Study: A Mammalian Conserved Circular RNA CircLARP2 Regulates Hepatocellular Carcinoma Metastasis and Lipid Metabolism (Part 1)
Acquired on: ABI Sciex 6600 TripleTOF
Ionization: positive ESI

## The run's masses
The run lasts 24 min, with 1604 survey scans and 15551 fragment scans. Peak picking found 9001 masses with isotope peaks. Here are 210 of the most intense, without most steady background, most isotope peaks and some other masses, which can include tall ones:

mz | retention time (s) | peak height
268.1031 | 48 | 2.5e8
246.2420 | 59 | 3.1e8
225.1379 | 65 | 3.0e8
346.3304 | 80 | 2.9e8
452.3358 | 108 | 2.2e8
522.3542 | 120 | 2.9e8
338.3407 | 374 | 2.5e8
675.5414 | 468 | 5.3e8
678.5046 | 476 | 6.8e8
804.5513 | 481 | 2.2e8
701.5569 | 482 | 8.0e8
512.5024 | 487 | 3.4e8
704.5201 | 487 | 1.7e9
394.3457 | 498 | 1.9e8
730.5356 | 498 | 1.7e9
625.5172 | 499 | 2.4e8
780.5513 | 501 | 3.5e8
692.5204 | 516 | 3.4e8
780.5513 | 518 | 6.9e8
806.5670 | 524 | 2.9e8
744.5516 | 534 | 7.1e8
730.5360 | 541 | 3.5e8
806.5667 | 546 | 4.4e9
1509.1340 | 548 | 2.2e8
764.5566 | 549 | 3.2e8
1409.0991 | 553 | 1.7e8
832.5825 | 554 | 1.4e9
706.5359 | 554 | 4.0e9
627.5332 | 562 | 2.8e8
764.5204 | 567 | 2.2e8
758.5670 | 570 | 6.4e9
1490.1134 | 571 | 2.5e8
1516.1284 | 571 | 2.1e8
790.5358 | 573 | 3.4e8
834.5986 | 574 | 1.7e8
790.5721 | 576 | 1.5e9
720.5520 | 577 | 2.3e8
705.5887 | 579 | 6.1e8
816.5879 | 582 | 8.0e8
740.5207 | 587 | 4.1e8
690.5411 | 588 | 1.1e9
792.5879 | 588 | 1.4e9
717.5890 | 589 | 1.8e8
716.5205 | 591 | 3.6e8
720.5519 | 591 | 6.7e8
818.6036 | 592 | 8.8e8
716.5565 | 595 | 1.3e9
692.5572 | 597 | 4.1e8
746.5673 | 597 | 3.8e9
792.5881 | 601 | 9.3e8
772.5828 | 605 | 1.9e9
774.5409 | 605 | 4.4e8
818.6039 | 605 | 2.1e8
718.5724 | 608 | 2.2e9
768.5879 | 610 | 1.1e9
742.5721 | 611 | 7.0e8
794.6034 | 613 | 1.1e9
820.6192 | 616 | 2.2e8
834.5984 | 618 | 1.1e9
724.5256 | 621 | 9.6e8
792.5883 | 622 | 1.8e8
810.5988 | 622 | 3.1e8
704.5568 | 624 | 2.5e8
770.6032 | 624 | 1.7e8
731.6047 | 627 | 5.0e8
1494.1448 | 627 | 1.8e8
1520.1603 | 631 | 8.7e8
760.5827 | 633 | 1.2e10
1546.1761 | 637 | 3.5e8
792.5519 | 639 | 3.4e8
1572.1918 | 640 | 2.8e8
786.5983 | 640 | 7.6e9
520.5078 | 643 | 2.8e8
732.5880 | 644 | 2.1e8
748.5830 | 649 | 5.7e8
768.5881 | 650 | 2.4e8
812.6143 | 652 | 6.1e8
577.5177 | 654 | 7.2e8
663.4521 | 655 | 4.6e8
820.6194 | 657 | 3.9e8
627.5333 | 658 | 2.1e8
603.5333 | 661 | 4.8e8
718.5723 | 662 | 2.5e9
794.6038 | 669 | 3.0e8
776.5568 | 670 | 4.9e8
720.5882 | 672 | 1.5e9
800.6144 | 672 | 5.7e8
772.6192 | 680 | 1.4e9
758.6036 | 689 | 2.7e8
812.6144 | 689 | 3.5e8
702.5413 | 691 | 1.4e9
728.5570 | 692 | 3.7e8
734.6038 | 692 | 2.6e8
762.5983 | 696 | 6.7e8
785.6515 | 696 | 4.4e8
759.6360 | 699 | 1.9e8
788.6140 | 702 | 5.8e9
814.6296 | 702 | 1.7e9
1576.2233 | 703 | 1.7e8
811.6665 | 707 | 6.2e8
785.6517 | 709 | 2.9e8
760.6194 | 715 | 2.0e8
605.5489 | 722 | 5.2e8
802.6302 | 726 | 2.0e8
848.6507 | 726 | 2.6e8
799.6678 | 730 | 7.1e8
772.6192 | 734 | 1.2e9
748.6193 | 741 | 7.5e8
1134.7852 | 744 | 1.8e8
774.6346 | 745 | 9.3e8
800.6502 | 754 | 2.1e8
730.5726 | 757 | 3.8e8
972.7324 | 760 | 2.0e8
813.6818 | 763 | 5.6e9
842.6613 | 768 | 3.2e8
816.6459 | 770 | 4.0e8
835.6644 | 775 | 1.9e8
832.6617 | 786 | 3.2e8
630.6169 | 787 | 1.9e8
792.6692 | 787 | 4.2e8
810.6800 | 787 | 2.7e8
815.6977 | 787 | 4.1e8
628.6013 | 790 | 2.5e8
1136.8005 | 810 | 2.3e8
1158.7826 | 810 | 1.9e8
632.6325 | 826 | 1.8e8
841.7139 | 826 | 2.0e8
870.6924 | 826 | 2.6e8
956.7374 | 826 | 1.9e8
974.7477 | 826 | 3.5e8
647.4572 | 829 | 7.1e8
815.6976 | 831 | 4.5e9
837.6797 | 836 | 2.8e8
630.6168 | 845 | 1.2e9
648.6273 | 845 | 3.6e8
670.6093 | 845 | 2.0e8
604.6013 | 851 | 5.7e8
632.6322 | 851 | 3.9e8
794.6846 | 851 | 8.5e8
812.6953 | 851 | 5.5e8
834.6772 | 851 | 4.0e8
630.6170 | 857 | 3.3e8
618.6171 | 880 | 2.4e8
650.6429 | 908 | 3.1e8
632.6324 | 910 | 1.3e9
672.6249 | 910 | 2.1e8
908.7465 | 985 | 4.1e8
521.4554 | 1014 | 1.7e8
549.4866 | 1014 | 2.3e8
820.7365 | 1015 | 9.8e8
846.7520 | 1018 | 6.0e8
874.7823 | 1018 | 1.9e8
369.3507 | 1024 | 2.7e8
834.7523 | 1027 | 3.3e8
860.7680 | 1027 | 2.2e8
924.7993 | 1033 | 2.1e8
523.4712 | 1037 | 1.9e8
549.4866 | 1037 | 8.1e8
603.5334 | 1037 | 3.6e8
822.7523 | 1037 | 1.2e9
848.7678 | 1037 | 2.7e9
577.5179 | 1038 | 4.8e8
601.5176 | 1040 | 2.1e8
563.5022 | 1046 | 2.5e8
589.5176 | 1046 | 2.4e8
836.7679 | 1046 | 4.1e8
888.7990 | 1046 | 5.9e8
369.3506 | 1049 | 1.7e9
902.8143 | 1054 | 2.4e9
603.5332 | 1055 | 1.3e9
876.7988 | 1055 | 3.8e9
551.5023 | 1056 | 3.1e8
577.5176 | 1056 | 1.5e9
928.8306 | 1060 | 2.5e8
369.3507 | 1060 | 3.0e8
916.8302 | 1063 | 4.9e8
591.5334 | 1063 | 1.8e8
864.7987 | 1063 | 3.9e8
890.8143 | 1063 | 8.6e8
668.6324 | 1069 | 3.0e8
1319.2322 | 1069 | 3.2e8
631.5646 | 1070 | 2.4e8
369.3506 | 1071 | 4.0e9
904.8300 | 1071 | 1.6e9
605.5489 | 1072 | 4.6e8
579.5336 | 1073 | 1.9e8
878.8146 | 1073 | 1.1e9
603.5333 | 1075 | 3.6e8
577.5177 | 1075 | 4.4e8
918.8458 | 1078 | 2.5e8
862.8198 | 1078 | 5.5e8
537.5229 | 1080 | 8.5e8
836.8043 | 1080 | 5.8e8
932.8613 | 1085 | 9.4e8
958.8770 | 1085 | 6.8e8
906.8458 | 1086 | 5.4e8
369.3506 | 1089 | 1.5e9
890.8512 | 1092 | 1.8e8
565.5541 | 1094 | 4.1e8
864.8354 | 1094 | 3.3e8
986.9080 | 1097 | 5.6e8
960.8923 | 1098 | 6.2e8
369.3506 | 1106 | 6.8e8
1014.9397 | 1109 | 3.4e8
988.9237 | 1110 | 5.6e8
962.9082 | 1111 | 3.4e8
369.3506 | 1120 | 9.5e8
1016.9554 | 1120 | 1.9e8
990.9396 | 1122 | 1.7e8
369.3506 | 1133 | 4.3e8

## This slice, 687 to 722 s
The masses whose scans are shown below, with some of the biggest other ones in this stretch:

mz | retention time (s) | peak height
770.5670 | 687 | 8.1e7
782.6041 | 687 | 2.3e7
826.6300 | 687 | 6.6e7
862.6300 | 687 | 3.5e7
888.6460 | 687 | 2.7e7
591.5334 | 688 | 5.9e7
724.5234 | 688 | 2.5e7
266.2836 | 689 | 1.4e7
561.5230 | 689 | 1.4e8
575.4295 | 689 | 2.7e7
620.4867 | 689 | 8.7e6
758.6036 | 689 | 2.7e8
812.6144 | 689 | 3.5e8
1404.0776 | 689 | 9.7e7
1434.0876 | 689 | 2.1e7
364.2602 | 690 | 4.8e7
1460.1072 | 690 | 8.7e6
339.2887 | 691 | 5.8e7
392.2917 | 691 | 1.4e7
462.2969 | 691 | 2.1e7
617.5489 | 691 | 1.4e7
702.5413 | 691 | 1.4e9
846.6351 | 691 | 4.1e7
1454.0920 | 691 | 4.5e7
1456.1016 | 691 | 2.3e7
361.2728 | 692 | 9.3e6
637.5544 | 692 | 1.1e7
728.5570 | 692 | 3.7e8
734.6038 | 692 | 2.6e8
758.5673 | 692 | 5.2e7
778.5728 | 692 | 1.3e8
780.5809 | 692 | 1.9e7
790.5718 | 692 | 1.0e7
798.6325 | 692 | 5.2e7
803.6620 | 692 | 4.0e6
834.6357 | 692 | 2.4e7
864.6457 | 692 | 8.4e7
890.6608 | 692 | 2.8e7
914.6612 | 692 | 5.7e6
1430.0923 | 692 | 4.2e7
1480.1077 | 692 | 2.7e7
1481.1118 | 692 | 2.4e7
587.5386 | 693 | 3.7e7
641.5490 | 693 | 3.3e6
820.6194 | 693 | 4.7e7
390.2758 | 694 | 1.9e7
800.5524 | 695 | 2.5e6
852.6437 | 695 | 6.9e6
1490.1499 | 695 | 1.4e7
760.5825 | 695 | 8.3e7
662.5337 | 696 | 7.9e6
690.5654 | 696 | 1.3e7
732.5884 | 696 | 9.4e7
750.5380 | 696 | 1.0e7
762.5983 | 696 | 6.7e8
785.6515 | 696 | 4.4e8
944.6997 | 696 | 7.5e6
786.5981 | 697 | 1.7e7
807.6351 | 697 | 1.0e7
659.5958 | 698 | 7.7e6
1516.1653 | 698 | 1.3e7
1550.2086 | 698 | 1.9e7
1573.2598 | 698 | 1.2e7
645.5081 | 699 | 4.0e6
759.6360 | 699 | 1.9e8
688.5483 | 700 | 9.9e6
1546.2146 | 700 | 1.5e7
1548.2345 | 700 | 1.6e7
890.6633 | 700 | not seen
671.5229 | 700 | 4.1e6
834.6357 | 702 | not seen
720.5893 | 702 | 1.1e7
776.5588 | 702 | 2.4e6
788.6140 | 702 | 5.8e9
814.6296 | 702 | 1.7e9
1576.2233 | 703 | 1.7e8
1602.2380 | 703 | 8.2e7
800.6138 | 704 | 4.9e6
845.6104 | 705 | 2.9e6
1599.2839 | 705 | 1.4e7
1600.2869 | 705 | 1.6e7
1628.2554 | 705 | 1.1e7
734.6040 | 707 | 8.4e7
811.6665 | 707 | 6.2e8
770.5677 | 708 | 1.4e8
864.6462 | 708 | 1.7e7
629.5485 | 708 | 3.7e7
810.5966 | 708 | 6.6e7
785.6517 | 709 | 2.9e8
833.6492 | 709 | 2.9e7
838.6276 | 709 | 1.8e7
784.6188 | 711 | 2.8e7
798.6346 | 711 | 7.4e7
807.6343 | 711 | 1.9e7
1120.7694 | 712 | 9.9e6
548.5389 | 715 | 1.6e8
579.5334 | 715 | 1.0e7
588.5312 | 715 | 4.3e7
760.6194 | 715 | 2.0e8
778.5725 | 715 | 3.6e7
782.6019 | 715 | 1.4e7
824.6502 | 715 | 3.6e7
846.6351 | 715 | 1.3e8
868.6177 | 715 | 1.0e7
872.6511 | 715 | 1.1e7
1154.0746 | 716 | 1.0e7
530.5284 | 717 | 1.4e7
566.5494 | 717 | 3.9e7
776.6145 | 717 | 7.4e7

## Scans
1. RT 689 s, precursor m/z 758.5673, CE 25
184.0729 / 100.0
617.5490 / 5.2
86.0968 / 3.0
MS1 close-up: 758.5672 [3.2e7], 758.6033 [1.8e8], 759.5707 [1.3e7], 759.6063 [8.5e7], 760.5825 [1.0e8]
Composition C42H81NO8P+; not identified further.
Peaks: 184.0729 = C5H15NO4P+; 617.5490 = C40H73O4+

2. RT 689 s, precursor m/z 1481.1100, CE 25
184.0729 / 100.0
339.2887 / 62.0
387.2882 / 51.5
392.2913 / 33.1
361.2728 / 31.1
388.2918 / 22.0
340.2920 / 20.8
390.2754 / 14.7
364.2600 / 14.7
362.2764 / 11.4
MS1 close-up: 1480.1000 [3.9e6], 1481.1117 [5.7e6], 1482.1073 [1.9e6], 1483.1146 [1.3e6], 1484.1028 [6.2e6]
No confident formula. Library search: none.

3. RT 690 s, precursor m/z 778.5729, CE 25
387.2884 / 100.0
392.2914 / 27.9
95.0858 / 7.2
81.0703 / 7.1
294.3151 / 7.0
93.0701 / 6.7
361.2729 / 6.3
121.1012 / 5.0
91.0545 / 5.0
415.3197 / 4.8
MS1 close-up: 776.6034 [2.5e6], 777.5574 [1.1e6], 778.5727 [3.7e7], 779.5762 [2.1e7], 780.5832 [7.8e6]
Composition C45H81NO7P+; not identified further.

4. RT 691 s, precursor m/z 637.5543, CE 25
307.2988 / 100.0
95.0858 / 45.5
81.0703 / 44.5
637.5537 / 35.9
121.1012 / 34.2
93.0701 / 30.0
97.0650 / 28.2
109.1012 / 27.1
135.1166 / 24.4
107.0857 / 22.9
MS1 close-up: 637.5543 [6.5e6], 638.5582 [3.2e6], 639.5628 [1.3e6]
Tentative composition C43H73O3+.
Peaks: 81.0703 = C6H9+; 93.0701 = C7H9+; 95.0858 = C7H11+; 97.0650 = C6H9O+; 107.0857 = C8H11+; 109.1012 = C8H13+; 121.1012 = C9H13+; 135.1166 = C10H15+; 307.2988 = C21H39O+; 637.5537 = C43H73O3+ (precursor)

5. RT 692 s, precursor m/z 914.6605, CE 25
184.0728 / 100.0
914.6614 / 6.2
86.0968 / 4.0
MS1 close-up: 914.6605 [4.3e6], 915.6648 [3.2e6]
Likely formula C54H92NO8P ([M+H]+, ion C54H93NO8P+).
Peaks: 86.0968 = C5H12N+; 184.0728 = C5H15NO4P+; 914.6614 = C54H93NO8P+ (precursor)

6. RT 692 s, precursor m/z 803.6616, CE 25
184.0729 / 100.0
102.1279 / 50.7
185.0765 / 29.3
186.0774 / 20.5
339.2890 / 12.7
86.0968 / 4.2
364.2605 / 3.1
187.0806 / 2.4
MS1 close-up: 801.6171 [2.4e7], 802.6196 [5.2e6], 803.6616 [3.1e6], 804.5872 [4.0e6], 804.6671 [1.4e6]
Tentative composition C45H92N2O7P+. A better scan would help confirm this.
Peaks: 86.0968 = C5H12N+; 102.1279 = C6H16N+; 184.0729 = C5H15NO4P+; 339.2890 = C21H39O3+

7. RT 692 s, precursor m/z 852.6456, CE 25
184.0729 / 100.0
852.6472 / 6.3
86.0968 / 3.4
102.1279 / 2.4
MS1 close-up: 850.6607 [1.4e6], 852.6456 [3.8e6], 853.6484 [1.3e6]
Tentative composition C49H91NO8P+.
Peaks: 184.0729 = C5H15NO4P+; 852.6472 = C49H91NO8P+ (precursor)

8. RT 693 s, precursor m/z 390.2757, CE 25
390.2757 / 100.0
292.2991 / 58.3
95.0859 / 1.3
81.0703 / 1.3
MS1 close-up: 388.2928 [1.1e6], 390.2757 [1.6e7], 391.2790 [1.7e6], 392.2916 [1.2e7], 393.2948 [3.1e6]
Composition C20H41NO4P+; not identified further.

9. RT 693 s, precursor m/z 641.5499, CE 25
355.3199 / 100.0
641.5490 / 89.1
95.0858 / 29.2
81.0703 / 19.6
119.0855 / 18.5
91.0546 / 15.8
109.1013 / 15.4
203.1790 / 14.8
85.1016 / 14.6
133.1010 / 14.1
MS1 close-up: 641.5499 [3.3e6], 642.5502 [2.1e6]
Tentative composition C42H73O4+.
Peaks: 81.0703 = C6H9+; 85.1016 = C6H13+; 91.0546 = C7H7+; 95.0858 = C7H11+; 109.1013 = C8H13+; 119.0855 = C9H11+; 133.1010 = C10H13+; 203.1790 = C15H23+; 355.3199 = C22H43O3+; 641.5490 = C42H73O4+ (precursor)

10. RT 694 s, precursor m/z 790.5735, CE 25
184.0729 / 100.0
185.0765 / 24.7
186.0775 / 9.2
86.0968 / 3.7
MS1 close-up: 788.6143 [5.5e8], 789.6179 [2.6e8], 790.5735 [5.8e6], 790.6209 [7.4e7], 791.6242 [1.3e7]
Tentative composition C44H82NNaO7P+. Likely class: Glycerophospholipids. The spectrum may be mixed.

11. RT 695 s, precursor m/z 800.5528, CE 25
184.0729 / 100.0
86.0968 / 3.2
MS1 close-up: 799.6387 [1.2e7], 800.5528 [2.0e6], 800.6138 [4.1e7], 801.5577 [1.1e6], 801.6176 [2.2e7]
Tentatively the lipid PC 34:0 (C42H84NO8P, [M+K]+). Another ion of the same compound would help confirm this. The spectrum may be mixed.

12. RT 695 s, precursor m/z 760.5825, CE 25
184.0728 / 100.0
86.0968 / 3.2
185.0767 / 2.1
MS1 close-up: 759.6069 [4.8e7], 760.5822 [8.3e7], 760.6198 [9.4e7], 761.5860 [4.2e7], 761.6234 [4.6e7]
Likely formula C42H82NO8P ([M+H]+, ion C42H83NO8P+). Likely class: Glycerophospholipids.
Peaks: 184.0728 = C5H15NO4P+

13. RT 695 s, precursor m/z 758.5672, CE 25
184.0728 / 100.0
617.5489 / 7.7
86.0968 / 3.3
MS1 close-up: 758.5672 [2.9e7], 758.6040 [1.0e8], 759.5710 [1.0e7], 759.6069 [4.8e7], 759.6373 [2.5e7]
Composition C42H81NO8P+; not identified further.
Peaks: 184.0728 = C5H15NO4P+; 617.5489 = C40H73O4+

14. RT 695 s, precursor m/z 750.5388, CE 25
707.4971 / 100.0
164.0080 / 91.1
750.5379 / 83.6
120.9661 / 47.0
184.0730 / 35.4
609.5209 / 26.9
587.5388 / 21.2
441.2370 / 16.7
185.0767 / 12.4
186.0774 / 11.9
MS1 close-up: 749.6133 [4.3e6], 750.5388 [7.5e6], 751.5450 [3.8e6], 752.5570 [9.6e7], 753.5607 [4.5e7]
Tentative composition C41H78NNaO7P+. Another ion of the same compound would help confirm this.
Peaks: 164.0080 = C2H8NNaO4P+; 441.2370 = C21H39NaO6P+; 609.5209 = C39H70NaO3+; 707.4971 = C39H73NaO7P+; 750.5379 = C41H78NNaO7P+ (precursor)

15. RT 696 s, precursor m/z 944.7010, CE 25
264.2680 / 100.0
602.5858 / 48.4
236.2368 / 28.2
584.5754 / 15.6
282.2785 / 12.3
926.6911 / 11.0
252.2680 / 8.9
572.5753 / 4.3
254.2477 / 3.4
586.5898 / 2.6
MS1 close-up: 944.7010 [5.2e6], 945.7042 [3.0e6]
Probably Hex2Cer 40:2;O2, C52H97NO13, as [M+H]+.
Peaks: 236.2368 = C16H30N+; 252.2680 = C17H34N+; 264.2680 = C18H34N+; 282.2785 = C18H36NO+; 572.5753 = C39H74NO+; 584.5754 = C40H74NO+; 602.5858 = C40H76NO2+; 926.6911 = C52H96NO12+

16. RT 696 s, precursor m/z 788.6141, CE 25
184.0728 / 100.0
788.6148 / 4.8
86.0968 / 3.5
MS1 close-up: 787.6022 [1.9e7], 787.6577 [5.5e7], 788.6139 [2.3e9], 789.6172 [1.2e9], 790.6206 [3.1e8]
Likely formula C44H86NO8P ([M+H]+, ion C44H87NO8P+). Likely class: Glycerophospholipids.
Peaks: 184.0728 = C5H15NO4P+; 788.6148 = C44H87NO8P+ (precursor)

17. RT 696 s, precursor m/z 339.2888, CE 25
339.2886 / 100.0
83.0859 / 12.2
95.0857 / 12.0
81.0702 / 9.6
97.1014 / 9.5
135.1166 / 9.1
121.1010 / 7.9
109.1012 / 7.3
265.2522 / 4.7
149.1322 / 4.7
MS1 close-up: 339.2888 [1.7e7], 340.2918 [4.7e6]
Composition C21H39O3+; not identified further. Likely class: Glycerolipids. Possibly formed in the source.
Peaks: 81.0702 = C6H9+; 83.0859 = C6H11+; 95.0857 = C7H11+; 97.1014 = C7H13+; 109.1012 = C8H13+; 121.1010 = C9H13+; 135.1166 = C10H15+; 149.1322 = C11H17+; 265.2522 = C18H33O+; 339.2886 = C21H39O3+ (precursor)

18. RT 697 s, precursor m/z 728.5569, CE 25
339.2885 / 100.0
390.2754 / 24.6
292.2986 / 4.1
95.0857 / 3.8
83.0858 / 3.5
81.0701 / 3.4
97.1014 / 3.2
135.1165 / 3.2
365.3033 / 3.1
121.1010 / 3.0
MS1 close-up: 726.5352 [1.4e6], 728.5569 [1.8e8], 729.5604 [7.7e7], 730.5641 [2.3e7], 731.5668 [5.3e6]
Composition C41H79NO7P+; not identified further.
Peaks: 339.2885 = C21H39O3+

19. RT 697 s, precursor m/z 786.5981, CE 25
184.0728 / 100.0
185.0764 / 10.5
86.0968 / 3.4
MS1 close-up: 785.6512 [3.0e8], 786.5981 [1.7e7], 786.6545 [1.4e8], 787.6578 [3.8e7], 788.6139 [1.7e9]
Composition C44H85NO8P+; not identified further.
Peaks: 184.0728 = C5H15NO4P+

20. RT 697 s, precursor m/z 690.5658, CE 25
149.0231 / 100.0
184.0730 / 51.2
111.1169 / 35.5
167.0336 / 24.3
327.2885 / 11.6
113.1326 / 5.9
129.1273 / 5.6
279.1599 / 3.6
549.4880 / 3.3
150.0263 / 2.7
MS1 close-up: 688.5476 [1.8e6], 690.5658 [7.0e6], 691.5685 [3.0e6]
Small ions: 149.0231 C8H5O3+, 129.1273 C8H17O+, 113.1326 C8H17+, 111.1169 C8H15+. No confident formula. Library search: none.

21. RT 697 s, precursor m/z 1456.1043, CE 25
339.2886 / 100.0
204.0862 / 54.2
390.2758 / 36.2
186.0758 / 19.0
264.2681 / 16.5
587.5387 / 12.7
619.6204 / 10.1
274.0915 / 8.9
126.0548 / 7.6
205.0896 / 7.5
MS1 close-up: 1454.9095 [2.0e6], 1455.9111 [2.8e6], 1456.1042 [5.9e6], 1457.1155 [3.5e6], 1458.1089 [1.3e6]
Probably PE O-36:3, C41H78NO7P, as [2M+H]+. Another ion of the same compound would help confirm this.
Peaks: 126.0548 = C6H8NO2+; 186.0758 = C8H12NO4+; 204.0862 = C8H14NO5+; 264.2681 = C18H34N+; 339.2886 = C21H39O3+; 390.2758 = C20H41NO4P+

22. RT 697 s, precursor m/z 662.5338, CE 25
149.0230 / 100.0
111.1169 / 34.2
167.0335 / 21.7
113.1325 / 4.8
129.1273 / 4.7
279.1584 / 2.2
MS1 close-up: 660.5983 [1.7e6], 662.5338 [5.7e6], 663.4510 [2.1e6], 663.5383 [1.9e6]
Small ions: 149.0230 C8H5O3+, 111.1169 C8H15+. No confident formula. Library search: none.

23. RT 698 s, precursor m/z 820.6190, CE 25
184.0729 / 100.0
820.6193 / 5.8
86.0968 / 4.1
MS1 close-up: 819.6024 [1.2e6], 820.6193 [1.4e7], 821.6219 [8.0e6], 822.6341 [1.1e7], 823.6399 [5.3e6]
Likely formula C48H86NO7P ([M+H]+, ion C48H87NO7P+). Likely class: Glycerophospholipids.
Peaks: 86.0968 = C5H12N+; 184.0729 = C5H15NO4P+; 820.6193 = C48H87NO7P+ (precursor)

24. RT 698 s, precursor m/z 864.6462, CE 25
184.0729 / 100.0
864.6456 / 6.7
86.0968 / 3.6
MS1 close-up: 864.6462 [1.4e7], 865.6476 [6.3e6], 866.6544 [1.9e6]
Likely formula C50H90NO8P ([M+H]+, ion C50H91NO8P+).
Peaks: 184.0729 = C5H15NO4P+; 864.6456 = C50H91NO8P+ (precursor)

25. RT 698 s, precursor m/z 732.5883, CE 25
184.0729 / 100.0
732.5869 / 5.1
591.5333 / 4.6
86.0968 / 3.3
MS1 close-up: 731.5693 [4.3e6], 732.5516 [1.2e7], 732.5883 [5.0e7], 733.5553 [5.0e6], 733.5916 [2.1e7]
Lipid PC O-33:1 (C41H82NO7P, [M+H]+); chains and positions are not fixed.
Peaks: 184.0729 = C5H15NO4P+; 591.5333 = C38H71O4+; 732.5869 = C41H83NO7P+ (precursor)

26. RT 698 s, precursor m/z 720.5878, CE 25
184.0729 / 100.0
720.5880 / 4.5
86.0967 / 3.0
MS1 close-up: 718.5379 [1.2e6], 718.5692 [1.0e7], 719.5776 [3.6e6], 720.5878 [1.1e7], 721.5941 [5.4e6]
Lipid PC O-32:0 (C40H82NO7P, [M+H]+); chains and positions are not fixed.
Peaks: 184.0729 = C5H15NO4P+; 720.5880 = C40H83NO7P+ (precursor)

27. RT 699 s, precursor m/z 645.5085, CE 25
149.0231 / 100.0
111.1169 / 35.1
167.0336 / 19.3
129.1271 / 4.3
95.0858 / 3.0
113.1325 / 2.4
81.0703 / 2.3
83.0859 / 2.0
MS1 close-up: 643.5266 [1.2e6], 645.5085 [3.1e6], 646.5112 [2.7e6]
Small ions: 149.0231 C8H5O3+, 111.1169 C8H15+. No confident formula. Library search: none.

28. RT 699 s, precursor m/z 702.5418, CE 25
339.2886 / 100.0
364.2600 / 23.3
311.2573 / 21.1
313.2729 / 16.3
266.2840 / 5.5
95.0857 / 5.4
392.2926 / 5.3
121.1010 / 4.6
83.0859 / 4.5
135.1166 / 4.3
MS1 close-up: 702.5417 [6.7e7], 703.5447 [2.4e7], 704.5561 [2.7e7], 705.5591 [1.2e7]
Composition C39H77NO7P+; not identified further.
Peaks: 83.0859 = C6H11+; 95.0857 = C7H11+; 121.1010 = C9H13+; 135.1166 = C10H15+; 266.2840 = C18H36N+; 311.2573 = C19H35O3+; 313.2729 = C19H37O3+; 339.2886 = C21H39O3+; 364.2600 = C22H36O4+•; 392.2926 = C20H43NO4P+

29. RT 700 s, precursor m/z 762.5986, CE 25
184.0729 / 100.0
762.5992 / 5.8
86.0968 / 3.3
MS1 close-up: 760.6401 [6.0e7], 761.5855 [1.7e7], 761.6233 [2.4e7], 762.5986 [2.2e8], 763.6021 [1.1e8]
Elutes with scan 11, and the two masses fit one molecule, C42H84NO8P, as [M+K]+ there and [M+H]+ here. So this ion is probably C42H85NO8P+.
Peaks: 184.0729 = C5H15NO4P+; 762.5992 = C42H85NO8P+ (precursor)

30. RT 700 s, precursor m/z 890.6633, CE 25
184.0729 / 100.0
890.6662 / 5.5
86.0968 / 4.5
Lipid PC 44:6 (C52H92NO8P, [M+H]+); chains and positions are not fixed.
Peaks: 86.0968 = C5H12N+; 184.0729 = C5H15NO4P+; 890.6662 = C52H93NO8P+ (precursor)

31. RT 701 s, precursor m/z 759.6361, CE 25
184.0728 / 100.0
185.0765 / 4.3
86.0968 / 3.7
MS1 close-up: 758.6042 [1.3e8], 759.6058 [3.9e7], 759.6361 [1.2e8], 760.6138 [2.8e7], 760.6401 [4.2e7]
Lipid SM 38:1;O2 (C43H87N2O6P, [M+H]+); chains and positions are not fixed.
Peaks: 184.0728 = C5H15NO4P+

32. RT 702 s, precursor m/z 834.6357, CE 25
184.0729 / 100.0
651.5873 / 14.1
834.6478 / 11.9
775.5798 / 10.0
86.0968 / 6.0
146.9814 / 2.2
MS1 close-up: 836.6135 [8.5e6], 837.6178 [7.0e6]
Likely formula C49H88NO7P ([M+H]+, ion C49H89NO7P+).
Peaks: 86.0968 = C5H12N+; 184.0729 = C5H15NO4P+; 651.5873 = C48H75+

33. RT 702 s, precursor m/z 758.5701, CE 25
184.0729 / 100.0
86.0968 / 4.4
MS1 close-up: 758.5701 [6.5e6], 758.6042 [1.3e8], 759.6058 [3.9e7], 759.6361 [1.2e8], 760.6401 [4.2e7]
Lipid PC 34:2 (C42H80NO8P, [M+H]+); chains and positions are not fixed.
Peaks: 86.0968 = C5H12N+; 184.0729 = C5H15NO4P+

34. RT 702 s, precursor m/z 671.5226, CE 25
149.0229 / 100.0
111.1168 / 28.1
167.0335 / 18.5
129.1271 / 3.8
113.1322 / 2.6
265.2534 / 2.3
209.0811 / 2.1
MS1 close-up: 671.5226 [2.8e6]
Ion C42H71O6+; neutral C42H70O6, RDBE 8; structure open.
Peaks: 111.1168 = C8H15+; 149.0229 = C8H5O3+; 167.0335 = C8H7O4+

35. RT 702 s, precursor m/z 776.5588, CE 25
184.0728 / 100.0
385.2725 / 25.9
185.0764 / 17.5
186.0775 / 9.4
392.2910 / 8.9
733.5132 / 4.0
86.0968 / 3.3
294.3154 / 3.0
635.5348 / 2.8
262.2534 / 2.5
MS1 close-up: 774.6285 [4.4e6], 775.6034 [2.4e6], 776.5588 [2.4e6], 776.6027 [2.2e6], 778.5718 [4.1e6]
Composition C45H79NO7P+; not identified further.
Peaks: 184.0728 = C5H15NO4P+; 385.2725 = C18H42O6P+

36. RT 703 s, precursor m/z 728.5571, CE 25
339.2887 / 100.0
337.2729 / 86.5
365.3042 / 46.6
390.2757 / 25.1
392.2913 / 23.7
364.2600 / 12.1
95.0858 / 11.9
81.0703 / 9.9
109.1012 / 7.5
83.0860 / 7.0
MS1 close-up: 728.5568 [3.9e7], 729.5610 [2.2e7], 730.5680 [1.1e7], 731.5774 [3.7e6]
Composition C41H79NO7P+; not identified further.
Peaks: 81.0703 = C6H9+; 83.0860 = C6H11+; 95.0858 = C7H11+; 109.1012 = C8H13+; 337.2729 = C21H37O3+; 339.2887 = C21H39O3+; 364.2600 = C22H36O4+•; 365.3042 = C23H41O3+; 390.2757 = C24H38O4+•; 392.2913 = C24H40O4+•

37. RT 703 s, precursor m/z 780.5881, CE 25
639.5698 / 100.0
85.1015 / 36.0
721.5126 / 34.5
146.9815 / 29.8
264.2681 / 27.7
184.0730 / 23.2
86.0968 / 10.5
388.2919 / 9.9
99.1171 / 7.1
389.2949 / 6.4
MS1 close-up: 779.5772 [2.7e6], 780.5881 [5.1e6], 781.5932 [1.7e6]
Composition C45H83NO7P+; not identified further. Likely class: Glycerophospholipids.
Peaks: 85.1015 = C6H13+; 86.0968 = C5H12N+; 99.1171 = C7H15+; 184.0730 = C5H15NO4P+; 264.2681 = C18H34N+; 639.5698 = C43H75O3+

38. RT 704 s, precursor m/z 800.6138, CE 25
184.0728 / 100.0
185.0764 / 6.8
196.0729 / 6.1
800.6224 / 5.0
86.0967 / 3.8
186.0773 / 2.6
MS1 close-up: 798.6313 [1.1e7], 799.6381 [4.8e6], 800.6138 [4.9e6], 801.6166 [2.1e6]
Composition C45H87NO8P+; not identified further.
Peaks: 184.0728 = C5H15NO4P+; 196.0729 = C6H15NO4P+; 800.6224 = C45H87NO8P+ (precursor)

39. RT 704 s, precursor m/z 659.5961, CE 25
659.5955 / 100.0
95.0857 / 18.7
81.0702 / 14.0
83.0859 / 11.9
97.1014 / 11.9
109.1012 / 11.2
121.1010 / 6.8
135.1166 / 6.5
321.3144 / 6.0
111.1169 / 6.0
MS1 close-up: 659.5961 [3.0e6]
Tentative composition C43H79O4+.
Peaks: 81.0702 = C6H9+; 83.0859 = C6H11+; 95.0857 = C7H11+; 97.1014 = C7H13+; 109.1012 = C8H13+; 111.1169 = C8H15+; 121.1010 = C9H13+; 135.1166 = C10H15+; 321.3144 = C22H41O+; 659.5955 = C43H79O4+ (precursor)

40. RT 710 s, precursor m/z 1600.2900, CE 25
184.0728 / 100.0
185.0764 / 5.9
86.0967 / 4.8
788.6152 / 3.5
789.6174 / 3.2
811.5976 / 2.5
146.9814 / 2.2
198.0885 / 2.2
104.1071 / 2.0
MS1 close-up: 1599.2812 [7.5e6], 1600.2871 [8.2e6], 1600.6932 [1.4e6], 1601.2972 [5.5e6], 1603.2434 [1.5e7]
Tentatively the lipid PC O-38:2 (C46H90NO7P, [2M+H]+). Another ion of the same compound would help confirm this.
Peaks: 86.0967 = C5H12N+; 184.0728 = C5H15NO4P+

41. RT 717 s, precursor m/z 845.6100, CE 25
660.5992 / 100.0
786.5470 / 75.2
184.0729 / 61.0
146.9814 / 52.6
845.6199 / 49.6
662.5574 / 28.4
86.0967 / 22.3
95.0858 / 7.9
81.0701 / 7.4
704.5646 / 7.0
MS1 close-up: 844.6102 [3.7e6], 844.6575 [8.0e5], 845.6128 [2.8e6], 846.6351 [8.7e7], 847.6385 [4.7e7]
Probably PS 40:2, C46H86NO10P, as [M+H]+. The selected precursor is its M+1 isotope peak.

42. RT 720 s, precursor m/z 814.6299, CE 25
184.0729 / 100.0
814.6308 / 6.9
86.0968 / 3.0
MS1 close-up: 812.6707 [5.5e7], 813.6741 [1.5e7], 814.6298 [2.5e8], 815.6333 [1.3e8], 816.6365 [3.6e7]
Likely formula C46H88NO8P ([M+H]+, ion C46H89NO8P+).
Peaks: 184.0729 = C5H15NO4P+; 814.6308 = C46H89NO8P+ (precursor)

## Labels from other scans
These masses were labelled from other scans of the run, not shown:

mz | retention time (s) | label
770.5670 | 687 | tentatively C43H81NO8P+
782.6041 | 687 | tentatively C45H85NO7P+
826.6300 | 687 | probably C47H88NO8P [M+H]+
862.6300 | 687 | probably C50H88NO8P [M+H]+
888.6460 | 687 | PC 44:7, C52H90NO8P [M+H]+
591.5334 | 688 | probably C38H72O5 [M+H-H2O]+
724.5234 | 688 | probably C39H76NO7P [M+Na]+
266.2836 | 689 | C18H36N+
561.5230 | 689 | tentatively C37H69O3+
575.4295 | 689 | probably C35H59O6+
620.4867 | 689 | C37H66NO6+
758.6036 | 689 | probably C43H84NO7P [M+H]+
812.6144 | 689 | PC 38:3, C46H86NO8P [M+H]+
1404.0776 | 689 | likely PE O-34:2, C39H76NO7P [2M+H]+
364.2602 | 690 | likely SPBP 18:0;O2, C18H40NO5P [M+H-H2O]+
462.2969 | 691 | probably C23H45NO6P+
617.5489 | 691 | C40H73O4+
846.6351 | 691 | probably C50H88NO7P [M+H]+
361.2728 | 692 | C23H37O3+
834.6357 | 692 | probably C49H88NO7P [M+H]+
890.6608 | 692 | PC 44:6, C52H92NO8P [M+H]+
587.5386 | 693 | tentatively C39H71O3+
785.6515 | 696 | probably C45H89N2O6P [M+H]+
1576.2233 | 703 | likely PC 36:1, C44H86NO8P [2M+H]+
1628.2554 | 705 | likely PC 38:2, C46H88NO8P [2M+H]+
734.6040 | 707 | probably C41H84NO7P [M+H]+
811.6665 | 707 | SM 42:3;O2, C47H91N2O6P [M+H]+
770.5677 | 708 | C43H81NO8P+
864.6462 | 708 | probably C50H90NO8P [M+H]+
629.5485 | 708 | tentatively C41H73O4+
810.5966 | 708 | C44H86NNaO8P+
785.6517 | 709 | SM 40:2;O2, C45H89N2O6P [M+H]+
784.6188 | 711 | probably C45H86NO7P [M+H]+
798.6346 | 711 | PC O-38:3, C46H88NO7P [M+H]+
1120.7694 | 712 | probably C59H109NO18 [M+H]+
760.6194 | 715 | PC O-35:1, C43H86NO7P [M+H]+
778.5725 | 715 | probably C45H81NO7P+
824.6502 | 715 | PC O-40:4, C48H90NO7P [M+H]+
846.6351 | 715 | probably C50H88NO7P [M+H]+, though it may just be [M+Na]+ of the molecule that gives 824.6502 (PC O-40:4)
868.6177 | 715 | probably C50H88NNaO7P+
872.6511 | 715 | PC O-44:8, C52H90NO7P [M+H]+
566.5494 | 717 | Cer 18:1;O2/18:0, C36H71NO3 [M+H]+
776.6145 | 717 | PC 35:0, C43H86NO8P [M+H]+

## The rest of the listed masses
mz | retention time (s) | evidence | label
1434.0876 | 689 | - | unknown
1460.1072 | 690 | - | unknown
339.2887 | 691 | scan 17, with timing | C21H39O3+, probably an in-source fragment of the molecule that gives 728.5570 (C41H79NO7P+)
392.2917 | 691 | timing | probably an in-source fragment of the molecule that gives 778.5728 (C45H81NO7P+)
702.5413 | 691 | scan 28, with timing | probably [M+H]+ of the molecule that gives 1404.0776 (likely PE O-34:2)
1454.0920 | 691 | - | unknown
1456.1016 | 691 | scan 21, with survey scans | probably an isotope peak of 1454.0920, and not the ion that its scan alone suggests
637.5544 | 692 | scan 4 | tentatively C43H73O3+
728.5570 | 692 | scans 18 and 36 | C41H79NO7P+
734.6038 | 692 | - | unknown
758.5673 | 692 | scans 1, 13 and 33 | PC 34:2, C42H80NO8P [M+H]+
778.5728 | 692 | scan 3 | probably C45H81NO7P+
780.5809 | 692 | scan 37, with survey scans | probably an isotope peak of 778.5728, and not the ion that its scan alone suggests
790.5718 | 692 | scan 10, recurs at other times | tentatively C44H82NNaO7P+ (the spectrum may be mixed) (perhaps background, or a peak's tail)
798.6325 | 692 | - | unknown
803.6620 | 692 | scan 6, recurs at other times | tentatively C45H92N2O7P+ (perhaps background, or a peak's tail)
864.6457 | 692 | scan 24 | probably C50H90NO8P [M+H]+
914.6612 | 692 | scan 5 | probably C54H92NO8P [M+H]+
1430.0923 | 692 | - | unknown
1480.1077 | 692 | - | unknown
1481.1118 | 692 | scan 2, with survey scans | probably an isotope peak of 1480.1077
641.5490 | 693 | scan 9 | tentatively C42H73O4+
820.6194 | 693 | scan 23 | probably C48H86NO7P [M+H]+
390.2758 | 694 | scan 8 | probably C20H41NO4P+
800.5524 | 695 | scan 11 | tentatively PC 34:0, C42H84NO8P [M+K]+ (the spectrum may be mixed)
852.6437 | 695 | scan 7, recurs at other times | tentatively C49H91NO8P+ (perhaps background, or a peak's tail)
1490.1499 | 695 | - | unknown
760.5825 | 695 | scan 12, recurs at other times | probably C42H82NO8P [M+H]+ (perhaps background, or a peak's tail)
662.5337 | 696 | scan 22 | unknown
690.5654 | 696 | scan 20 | unknown
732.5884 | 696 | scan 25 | PC O-33:1, C41H82NO7P [M+H]+
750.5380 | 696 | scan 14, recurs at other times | tentatively C41H78NNaO7P+ (perhaps background, or a peak's tail)
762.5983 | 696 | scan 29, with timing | probably [M+H]+ of the molecule that gives 800.5524 (tentatively PC 34:0)
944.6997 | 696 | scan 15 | likely Hex2Cer 40:2;O2, C52H97NO13 [M+H]+
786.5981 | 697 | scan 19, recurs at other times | C44H85NO8P+ (perhaps background, or a peak's tail)
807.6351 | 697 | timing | probably [M+Na]+ of the molecule that gives 785.6515 (C45H89N2O6P)
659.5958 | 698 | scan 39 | tentatively C43H79O4+
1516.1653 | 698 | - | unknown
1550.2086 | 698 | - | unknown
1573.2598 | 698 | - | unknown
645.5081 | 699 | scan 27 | unknown
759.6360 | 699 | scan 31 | SM 38:1;O2, C43H87N2O6P [M+H]+
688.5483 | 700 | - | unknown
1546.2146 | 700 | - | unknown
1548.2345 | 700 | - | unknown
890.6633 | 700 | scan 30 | PC 44:6, C52H92NO8P [M+H]+ (not in the survey scan, so doubtful)
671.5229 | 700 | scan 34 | C42H71O6+
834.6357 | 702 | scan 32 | probably C49H88NO7P [M+H]+ (not in the survey scan, so doubtful)
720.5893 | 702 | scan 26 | PC O-32:0, C40H82NO7P [M+H]+
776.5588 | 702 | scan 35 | C45H79NO7P+
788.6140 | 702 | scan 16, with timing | probably [M+H]+ of the molecule that gives 1576.2233 (likely PC 36:1)
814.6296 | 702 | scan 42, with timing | probably [M+H]+ of the molecule that gives 1628.2554 (likely PC 38:2)
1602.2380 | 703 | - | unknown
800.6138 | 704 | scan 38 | C45H87NO8P+
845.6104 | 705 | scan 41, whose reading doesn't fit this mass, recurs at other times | unknown (perhaps background, or a peak's tail)
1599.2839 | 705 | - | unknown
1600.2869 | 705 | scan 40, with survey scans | probably an isotope peak of 1599.2839, and not the ion that its scan alone suggests
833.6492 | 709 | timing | probably [M+Na]+ of the molecule that gives 811.6665 (SM 42:3;O2)
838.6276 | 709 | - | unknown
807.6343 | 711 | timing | probably [M+Na]+ of the molecule that gives 785.6517 (SM 40:2;O2)
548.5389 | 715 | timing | probably [M+H-H2O]+ of the molecule that gives 566.5494 (Cer 18:1;O2/18:0)
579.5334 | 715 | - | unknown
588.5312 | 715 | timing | probably [M+Na]+ of the molecule that gives 566.5494 (Cer 18:1;O2/18:0)
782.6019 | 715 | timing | probably [M+Na]+ of the molecule that gives 760.6194 (PC O-35:1)
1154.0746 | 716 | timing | probably [2M+Na]+ of the molecule that gives 566.5494 (Cer 18:1;O2/18:0)
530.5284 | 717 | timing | probably [M+H-2H2O]+ of the molecule that gives 566.5494 (Cer 18:1;O2/18:0)

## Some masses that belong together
- At 689 s, 2 masses probably come from one molecule, likely PE O-34:2 (C39H76NO7P): 1404.0776 [2M+H]+ and 702.5413 [M+H]+.
- At 695 s, 2 masses probably come from one molecule, tentatively PC 34:0 (C42H84NO8P): 800.5524 [M+K]+ and 762.5983 [M+H]+.
- At 696 s, 2 masses probably come from one molecule, C45H89N2O6P: 785.6515 [M+H]+ and 807.6351 [M+Na]+.
- At 703 s, 2 masses probably come from one molecule, likely PC 36:1 (C44H86NO8P): 1576.2233 [2M+H]+ and 788.6140 [M+H]+.
- At 705 s, 2 masses probably come from one molecule, likely PC 38:2 (C46H88NO8P): 1628.2554 [2M+H]+ and 814.6296 [M+H]+.
- At 707 s, 2 masses probably come from one molecule, SM 42:3;O2 (C47H91N2O6P): 811.6665 [M+H]+ and 833.6492 [M+Na]+.
- At 709 s, 2 masses probably come from one molecule, SM 40:2;O2 (C45H89N2O6P): 785.6517 [M+H]+ and 807.6343 [M+Na]+.
- At 715 s, 2 masses probably come from one molecule, PC O-35:1 (C43H86NO7P): 760.6194 [M+H]+ and 782.6019 [M+Na]+.
- At 717 s, 5 masses probably come from one molecule, Cer 18:1;O2/18:0 (C36H71NO3): 566.5494 [M+H]+, 588.5312 [M+Na]+, 548.5389 [M+H-H2O]+, 530.5284 [M+H-2H2O]+ and 1154.0746 [2M+Na]+.